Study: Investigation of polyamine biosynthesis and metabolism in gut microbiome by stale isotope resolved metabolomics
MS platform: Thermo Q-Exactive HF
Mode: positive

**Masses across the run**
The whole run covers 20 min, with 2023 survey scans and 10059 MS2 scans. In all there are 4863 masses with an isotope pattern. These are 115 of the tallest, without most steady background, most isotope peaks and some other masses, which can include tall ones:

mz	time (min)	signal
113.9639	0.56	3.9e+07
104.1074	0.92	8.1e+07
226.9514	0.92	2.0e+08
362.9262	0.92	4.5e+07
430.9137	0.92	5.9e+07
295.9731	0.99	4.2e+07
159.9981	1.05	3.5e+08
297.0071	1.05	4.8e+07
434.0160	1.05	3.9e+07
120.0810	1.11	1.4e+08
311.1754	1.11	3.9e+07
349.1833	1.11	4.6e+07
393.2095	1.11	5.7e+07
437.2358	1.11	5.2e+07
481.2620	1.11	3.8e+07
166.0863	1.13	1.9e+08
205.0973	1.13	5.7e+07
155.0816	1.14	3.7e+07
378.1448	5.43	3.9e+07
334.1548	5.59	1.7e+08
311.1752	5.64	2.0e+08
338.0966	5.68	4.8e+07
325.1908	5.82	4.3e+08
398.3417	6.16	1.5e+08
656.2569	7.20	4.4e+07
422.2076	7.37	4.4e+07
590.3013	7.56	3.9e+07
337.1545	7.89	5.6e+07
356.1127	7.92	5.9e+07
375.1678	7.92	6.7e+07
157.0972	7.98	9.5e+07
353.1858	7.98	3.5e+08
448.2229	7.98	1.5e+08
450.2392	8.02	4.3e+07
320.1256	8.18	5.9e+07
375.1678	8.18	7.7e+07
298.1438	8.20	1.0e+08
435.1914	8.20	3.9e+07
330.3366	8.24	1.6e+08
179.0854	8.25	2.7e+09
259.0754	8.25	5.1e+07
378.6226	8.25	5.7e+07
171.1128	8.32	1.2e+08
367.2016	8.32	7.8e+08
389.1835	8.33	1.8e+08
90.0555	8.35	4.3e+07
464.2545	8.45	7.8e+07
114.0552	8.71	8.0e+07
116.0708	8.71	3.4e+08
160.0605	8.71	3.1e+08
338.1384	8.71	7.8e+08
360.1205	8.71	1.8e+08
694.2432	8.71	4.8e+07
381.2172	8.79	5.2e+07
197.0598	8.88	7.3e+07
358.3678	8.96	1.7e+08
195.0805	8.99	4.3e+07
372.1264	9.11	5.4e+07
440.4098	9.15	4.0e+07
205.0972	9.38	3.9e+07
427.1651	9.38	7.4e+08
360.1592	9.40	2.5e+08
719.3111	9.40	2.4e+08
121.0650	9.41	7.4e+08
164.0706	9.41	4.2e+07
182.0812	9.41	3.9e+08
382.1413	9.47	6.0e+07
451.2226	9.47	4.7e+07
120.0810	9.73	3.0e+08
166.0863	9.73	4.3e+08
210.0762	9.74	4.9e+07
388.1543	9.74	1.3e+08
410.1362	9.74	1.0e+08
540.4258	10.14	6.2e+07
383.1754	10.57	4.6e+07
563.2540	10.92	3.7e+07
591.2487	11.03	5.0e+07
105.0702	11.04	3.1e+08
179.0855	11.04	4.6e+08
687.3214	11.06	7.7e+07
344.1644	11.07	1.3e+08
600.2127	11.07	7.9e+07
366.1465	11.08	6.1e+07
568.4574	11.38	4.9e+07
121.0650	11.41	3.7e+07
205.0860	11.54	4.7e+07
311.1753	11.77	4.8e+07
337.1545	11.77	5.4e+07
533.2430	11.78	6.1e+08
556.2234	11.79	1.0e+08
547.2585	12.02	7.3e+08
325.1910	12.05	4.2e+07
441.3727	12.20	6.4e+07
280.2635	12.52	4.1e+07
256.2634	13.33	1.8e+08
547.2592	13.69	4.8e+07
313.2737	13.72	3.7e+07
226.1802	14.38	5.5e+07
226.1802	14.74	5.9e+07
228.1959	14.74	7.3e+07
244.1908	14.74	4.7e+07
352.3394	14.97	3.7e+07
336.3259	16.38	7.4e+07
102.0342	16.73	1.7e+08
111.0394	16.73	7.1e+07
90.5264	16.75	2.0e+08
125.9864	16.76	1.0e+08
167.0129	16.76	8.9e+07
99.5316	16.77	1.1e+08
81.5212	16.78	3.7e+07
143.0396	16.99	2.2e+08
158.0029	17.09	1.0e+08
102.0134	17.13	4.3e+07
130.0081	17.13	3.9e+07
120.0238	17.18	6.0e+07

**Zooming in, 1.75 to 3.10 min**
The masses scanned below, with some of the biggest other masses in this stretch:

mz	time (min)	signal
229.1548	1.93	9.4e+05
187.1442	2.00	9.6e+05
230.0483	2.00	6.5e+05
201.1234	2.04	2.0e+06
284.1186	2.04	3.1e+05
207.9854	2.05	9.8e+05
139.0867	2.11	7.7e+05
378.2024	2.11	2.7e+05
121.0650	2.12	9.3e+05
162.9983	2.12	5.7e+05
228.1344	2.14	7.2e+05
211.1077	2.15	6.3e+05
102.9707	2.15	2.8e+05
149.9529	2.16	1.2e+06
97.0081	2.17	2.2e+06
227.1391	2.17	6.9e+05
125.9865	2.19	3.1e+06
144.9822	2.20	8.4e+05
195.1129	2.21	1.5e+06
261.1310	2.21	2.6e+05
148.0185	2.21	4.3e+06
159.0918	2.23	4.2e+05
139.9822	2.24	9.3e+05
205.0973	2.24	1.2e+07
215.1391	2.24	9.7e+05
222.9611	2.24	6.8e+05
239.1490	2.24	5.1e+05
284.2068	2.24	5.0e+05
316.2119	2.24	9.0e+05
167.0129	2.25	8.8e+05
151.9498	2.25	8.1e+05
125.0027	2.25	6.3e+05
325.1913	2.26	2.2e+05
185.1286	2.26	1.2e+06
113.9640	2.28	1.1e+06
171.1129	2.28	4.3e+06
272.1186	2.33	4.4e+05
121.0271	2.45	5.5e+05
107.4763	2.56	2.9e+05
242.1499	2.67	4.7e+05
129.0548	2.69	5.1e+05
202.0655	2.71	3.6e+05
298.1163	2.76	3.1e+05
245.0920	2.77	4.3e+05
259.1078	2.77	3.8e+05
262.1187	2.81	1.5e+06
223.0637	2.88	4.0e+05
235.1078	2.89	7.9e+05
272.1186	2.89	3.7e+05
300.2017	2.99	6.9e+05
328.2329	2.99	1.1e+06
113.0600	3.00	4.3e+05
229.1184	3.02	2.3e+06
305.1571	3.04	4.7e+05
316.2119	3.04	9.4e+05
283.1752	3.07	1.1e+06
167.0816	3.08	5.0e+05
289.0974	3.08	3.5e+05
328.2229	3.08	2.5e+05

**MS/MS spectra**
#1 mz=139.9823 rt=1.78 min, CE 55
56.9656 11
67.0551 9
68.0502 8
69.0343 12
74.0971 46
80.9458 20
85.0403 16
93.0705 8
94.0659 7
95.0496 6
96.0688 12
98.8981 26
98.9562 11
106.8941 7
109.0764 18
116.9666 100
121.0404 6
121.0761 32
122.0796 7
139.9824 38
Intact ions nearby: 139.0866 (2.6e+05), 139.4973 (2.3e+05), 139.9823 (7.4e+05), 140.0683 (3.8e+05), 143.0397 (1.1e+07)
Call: No confident formula. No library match.

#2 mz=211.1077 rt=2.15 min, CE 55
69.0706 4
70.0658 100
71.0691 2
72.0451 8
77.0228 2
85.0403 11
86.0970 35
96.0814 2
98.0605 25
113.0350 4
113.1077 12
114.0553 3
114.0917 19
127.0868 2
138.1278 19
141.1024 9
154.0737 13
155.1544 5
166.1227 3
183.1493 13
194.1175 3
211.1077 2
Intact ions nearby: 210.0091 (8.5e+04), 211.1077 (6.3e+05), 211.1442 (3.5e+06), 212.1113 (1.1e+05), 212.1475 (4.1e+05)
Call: C10H15N2O3+; most likely C10H14N2O3 as [M+H]+. No structure assigned. Class: Carboxylic acids and derivatives.
Possible structures for C10H14N2O3 [M+H]+ (probability):
- Cyclic-Pro-hyp, O=C1C2CC(O)CN2C(=O)C2CCCN12: 22%
- other: 78%
Peak formulas, by exact mass:
- 69.0706: C5H9+
- 70.0658: C4H8N+
- 72.0451: C3H6NO+
- 85.0403: C3H5N2O+
- 86.0970: C5H12N+
- 98.0605: C5H8NO+
- 113.0350: C4H5N2O2+ loss of C6H10O
- 113.1077: C6H13N2+ loss of C4H2O3
- 114.0917: C6H12NO+ loss of C4H3NO2
- 141.1024: C7H13N2O+ loss of C3H2O2
- 154.0737: C7H10N2O2+•
- 211.1077: C10H15N2O3+ (precursor)

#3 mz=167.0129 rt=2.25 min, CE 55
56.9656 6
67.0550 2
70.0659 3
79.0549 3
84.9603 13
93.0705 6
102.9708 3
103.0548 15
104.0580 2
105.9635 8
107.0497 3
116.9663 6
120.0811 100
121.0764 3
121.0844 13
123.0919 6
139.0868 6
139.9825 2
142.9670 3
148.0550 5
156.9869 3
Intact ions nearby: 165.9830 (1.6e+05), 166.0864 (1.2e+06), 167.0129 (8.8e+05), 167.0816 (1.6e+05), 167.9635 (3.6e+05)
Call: No confident formula. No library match.

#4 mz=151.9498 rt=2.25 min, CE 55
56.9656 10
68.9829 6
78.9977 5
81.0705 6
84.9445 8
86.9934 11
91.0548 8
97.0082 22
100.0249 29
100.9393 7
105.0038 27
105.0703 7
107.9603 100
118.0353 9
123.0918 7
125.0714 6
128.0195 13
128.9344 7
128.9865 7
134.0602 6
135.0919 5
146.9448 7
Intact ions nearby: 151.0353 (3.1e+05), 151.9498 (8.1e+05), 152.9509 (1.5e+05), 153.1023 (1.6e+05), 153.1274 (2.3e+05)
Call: Precursor loses CO2 to 107.9603. No confident formula. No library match.

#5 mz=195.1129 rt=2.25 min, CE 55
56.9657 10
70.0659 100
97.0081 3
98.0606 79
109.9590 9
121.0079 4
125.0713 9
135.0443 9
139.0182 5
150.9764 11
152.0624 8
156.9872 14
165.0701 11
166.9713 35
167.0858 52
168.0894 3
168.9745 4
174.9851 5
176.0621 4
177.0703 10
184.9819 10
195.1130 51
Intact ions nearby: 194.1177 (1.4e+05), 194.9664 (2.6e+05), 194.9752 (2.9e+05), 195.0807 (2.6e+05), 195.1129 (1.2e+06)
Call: Ion formula probably C10H15N2O2+.
Peak formulas, by exact mass:
- 70.0659: C4H8N+
- 98.0606: C5H8NO+ loss of C5H7NO
- 125.0713: C6H9N2O+ loss of C4H6O
- 135.0443: C8H7O2+ loss of C2H8N2
- 195.1130: C10H15N2O2+ (precursor)

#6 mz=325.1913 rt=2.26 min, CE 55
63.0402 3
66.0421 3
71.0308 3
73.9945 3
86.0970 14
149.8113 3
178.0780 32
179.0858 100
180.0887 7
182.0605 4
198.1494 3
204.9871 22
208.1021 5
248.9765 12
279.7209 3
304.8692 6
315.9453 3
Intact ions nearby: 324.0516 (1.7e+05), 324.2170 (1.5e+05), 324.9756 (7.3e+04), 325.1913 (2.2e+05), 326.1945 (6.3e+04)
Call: Ion formula probably C20H25N2O2+. This spectrum alone may not be enough to confirm it.
Peak formulas, by exact mass:
- 86.0970: C5H12N+
- 178.0780: C14H10+•
- 179.0858: C14H11+

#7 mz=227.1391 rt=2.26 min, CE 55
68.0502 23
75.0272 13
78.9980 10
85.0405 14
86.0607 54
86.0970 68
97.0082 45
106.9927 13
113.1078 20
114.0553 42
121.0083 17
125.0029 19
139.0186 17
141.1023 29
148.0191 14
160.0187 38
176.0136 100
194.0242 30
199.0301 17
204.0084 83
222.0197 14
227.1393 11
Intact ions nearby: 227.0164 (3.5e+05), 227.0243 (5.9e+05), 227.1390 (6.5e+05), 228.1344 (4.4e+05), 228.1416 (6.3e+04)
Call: C11H19N2O3+; most likely C11H18N2O3 as [M+H]+. No structure assigned. Some main peaks are unassigned, so the spectrum may be mixed. The spectrum may be mixed.

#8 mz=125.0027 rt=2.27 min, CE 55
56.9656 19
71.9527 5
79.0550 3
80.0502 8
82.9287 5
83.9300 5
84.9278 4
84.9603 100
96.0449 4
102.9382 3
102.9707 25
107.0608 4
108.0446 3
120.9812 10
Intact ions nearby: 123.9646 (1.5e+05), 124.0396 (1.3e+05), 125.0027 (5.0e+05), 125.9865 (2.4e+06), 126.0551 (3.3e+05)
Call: Reads as inorganic or metal-containing ion.

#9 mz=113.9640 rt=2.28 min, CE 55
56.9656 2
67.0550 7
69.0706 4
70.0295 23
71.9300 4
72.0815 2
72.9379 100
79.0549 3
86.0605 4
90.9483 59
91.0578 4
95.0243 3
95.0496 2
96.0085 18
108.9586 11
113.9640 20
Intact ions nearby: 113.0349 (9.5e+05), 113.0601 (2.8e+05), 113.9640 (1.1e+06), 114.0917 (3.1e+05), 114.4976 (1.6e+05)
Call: Probably not a sample metabolite as such: iron adduct ion, FeC2H4NO+.

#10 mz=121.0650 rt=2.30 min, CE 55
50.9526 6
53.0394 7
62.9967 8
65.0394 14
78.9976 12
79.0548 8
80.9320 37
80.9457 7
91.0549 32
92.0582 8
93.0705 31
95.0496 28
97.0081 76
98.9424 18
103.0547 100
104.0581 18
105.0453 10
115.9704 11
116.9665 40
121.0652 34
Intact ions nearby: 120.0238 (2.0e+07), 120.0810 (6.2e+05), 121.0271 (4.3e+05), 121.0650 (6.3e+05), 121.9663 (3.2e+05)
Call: Ion formula C8H9O+; adduct and structure open.

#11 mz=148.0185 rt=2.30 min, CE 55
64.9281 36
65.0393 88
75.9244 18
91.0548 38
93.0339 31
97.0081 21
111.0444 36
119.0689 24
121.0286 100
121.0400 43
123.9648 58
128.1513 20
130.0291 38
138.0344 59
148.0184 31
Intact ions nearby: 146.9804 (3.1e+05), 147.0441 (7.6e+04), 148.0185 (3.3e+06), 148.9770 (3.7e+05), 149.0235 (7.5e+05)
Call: No confident formula. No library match.

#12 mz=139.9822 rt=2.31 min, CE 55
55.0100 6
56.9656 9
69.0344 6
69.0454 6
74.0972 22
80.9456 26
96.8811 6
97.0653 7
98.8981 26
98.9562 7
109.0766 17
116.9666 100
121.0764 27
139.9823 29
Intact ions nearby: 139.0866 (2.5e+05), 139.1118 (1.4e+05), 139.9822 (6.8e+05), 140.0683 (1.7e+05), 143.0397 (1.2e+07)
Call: Reads as inorganic or metal-containing ion. A better scan would help confirm this.

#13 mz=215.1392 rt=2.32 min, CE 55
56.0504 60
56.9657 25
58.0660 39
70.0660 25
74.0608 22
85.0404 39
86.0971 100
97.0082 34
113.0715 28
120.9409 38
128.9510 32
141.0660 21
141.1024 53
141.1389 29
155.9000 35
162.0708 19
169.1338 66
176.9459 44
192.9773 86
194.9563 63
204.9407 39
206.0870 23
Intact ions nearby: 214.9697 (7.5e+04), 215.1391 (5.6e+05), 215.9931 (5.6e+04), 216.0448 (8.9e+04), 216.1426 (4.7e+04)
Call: Ion formula probably C10H19N2O3+. Some main peaks are unassigned, so the spectrum may be mixed.

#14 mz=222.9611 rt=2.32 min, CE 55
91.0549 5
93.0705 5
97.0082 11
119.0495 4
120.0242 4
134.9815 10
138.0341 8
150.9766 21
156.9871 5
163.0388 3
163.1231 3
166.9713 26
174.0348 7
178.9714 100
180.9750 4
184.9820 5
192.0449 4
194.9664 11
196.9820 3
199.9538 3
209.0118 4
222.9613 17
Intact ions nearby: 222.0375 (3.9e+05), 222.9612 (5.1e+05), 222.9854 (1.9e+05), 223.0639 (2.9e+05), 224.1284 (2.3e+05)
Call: Reads as inorganic or metal-containing ion. The spectrum may be mixed.

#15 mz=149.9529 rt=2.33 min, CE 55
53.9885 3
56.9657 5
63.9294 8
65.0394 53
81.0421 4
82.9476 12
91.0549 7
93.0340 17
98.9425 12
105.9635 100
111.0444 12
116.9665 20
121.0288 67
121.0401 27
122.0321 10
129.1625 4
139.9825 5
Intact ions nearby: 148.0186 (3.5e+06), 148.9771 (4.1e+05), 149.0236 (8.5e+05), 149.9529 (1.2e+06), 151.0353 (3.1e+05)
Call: Precursor loses CO2 to 105.9635. No confident formula. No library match.

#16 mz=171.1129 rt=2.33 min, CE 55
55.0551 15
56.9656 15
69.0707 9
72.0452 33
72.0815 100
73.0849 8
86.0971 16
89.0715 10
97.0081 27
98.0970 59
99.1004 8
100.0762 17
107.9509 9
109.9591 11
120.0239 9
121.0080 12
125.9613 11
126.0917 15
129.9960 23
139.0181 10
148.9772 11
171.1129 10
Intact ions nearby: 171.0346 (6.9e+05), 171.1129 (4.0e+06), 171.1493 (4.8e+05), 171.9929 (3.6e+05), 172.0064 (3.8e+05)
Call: C8H15N2O2+; most likely C8H14N2O2 as [M+H]+. No structure assigned.
Possible structures for C8H14N2O2 [M+H]+ (probability):
- 2-methyl-5-propan-2-yl-2,5-dihydropyrazine-3,6-diol, CC1N=C(O)C(C(C)C)N=C1O: 28%
- other: 72%
Peak formulas, by exact mass:
- 55.0551: C4H7+
- 69.0707: C5H9+
- 72.0452: C3H6NO+ loss of C5H9NO
- 72.0815: C4H10N+ loss of C4H5NO2
- 86.0971: C5H12N+ loss of C3H3NO2
- 89.0715: C3H9N2O+ loss of C5H6O
- 98.0970: C6H12N+ loss of C2H3NO2
- 100.0762: C5H10NO+ loss of C3H5NO
- 126.0917: C7H12NO+ loss of CH3NO
- 171.1129: C8H15N2O2+ (precursor)

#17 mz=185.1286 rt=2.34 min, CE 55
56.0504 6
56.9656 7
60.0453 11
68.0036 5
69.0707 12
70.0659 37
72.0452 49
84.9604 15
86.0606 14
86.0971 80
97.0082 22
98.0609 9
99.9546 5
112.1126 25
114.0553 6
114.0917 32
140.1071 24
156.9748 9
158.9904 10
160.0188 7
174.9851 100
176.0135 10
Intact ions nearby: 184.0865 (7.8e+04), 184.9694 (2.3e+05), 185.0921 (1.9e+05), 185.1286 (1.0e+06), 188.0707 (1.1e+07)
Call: Ion formula C9H17N2O2+; adduct and structure open. Class: Carboxylic acids and derivatives.
Possible structures for C9H16N2O2 [M+H]+ (probability):
- 3-methyl-6-(2-methylpropyl)piperazine-2,5-dione, CC(C)CC1NC(=O)C(C)NC1=O: 18%
- other: 82%
Peak formulas, by exact mass:
- 56.0504: C3H6N+
- 60.0453: C2H6NO+
- 69.0707: C5H9+
- 70.0659: C4H8N+
- 72.0452: C3H6NO+
- 86.0606: C4H8NO+ loss of C5H9NO
- 86.0971: C5H12N+ loss of C4H5NO2
- 98.0609: C5H8NO+ loss of C4H9NO
- 112.1126: C7H14N+ loss of C2H3NO2
- 114.0553: C5H8NO2+ loss of C4H9N
- 114.0917: C6H12NO+ loss of C3H5NO
- 140.1071: C8H14NO+ loss of CH3NO

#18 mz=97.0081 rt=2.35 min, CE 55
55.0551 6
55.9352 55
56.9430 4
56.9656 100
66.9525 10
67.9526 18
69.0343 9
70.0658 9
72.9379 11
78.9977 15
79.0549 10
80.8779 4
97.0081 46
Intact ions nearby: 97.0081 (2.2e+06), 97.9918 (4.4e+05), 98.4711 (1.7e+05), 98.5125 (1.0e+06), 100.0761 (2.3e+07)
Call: Reads as inorganic or metal-containing ion.

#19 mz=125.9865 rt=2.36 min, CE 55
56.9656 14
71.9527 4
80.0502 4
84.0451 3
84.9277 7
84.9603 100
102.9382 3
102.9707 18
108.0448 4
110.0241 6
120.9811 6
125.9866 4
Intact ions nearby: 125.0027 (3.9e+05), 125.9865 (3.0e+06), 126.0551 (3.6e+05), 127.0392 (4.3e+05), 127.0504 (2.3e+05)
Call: Probably not a sample metabolite as such: calcium adduct ion, CaC3H4NO2+.

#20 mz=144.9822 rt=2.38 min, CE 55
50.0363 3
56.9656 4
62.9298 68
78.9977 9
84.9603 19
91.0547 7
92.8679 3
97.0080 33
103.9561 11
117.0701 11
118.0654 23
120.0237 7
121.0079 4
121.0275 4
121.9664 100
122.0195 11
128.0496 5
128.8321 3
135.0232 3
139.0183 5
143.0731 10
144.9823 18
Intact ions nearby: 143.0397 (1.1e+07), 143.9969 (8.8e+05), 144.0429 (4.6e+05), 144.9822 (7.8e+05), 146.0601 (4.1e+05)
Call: Reads as inorganic or metal-containing ion.

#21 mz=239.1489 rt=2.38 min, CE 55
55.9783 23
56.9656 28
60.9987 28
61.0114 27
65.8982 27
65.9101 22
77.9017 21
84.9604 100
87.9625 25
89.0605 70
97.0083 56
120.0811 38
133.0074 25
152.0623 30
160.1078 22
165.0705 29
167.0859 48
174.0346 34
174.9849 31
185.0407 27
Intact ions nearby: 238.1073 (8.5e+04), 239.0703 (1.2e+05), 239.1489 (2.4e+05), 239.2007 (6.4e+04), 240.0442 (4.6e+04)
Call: By mass alone: 120.0811 C8H10N+, 89.0605 C4H9O2+. Commonly read as 120.0811 (phenylalanine immonium), 89.0605 (polyethylene glycol unit), though other structures fit. No confident formula. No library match.

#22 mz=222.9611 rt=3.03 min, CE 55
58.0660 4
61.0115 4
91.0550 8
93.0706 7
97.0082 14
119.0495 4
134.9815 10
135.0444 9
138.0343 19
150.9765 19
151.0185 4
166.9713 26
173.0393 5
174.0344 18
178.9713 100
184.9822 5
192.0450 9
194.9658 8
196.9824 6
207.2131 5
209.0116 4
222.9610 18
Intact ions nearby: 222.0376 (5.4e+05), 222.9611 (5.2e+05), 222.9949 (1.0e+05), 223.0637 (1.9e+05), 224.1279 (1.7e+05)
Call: Reads as inorganic or metal-containing ion.

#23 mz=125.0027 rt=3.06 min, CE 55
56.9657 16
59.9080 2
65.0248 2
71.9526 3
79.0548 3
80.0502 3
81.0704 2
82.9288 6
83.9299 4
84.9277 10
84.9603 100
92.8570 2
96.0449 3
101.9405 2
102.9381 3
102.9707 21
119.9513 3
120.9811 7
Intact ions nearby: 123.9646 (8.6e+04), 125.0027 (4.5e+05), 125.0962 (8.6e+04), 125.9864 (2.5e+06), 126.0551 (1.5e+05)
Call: Reads as inorganic or metal-containing ion.

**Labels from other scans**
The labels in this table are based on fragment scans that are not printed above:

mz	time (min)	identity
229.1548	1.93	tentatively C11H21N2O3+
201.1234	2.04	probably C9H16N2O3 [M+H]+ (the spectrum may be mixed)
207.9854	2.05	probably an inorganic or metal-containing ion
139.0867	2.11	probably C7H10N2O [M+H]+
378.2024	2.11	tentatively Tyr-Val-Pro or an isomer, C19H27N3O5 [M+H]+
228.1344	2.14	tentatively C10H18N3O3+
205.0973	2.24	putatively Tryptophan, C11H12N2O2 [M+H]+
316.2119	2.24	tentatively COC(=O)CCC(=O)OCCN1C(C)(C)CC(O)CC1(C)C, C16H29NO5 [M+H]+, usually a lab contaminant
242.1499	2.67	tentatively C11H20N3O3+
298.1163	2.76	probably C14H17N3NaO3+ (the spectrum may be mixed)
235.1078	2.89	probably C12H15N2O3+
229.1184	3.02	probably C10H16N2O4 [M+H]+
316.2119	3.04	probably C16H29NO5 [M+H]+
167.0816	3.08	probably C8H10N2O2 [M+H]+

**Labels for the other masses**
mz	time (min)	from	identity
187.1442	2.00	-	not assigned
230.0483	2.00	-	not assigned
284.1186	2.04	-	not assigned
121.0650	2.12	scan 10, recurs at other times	probably C8H9O+ (perhaps background, or a peak's tail)
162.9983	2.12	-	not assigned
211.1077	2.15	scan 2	probably C10H14N2O3 [M+H]+
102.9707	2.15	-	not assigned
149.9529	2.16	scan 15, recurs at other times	not assigned (perhaps background, or a peak's tail)
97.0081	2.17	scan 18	probably an inorganic or metal-containing ion
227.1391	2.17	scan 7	probably C11H18N2O3 [M+H]+ (the spectrum may be mixed)
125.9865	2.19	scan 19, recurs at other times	probably a calcium adduct ion (perhaps background, or a peak's tail)
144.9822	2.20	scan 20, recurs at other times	probably an inorganic or metal-containing ion (perhaps background, or a peak's tail)
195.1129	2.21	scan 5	tentatively C10H15N2O2+
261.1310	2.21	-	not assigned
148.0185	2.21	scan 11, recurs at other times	not assigned (perhaps background, or a peak's tail)
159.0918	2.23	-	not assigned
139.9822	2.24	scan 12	probably an inorganic or metal-containing ion
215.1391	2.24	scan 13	tentatively C10H19N2O3+ (the spectrum may be mixed)
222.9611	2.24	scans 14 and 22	probably an inorganic or metal-containing ion
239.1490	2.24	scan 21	not assigned
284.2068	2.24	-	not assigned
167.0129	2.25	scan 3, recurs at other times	not assigned (perhaps background, or a peak's tail)
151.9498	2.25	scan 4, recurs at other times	not assigned (perhaps background, or a peak's tail)
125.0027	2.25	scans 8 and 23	probably an inorganic or metal-containing ion
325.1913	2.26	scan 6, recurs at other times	tentatively C20H25N2O2+ (perhaps background, or a peak's tail)
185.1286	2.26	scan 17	C9H17N2O2+
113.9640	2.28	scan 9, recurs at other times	probably an iron adduct ion (perhaps background, or a peak's tail)
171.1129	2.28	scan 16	probably C8H14N2O2 [M+H]+
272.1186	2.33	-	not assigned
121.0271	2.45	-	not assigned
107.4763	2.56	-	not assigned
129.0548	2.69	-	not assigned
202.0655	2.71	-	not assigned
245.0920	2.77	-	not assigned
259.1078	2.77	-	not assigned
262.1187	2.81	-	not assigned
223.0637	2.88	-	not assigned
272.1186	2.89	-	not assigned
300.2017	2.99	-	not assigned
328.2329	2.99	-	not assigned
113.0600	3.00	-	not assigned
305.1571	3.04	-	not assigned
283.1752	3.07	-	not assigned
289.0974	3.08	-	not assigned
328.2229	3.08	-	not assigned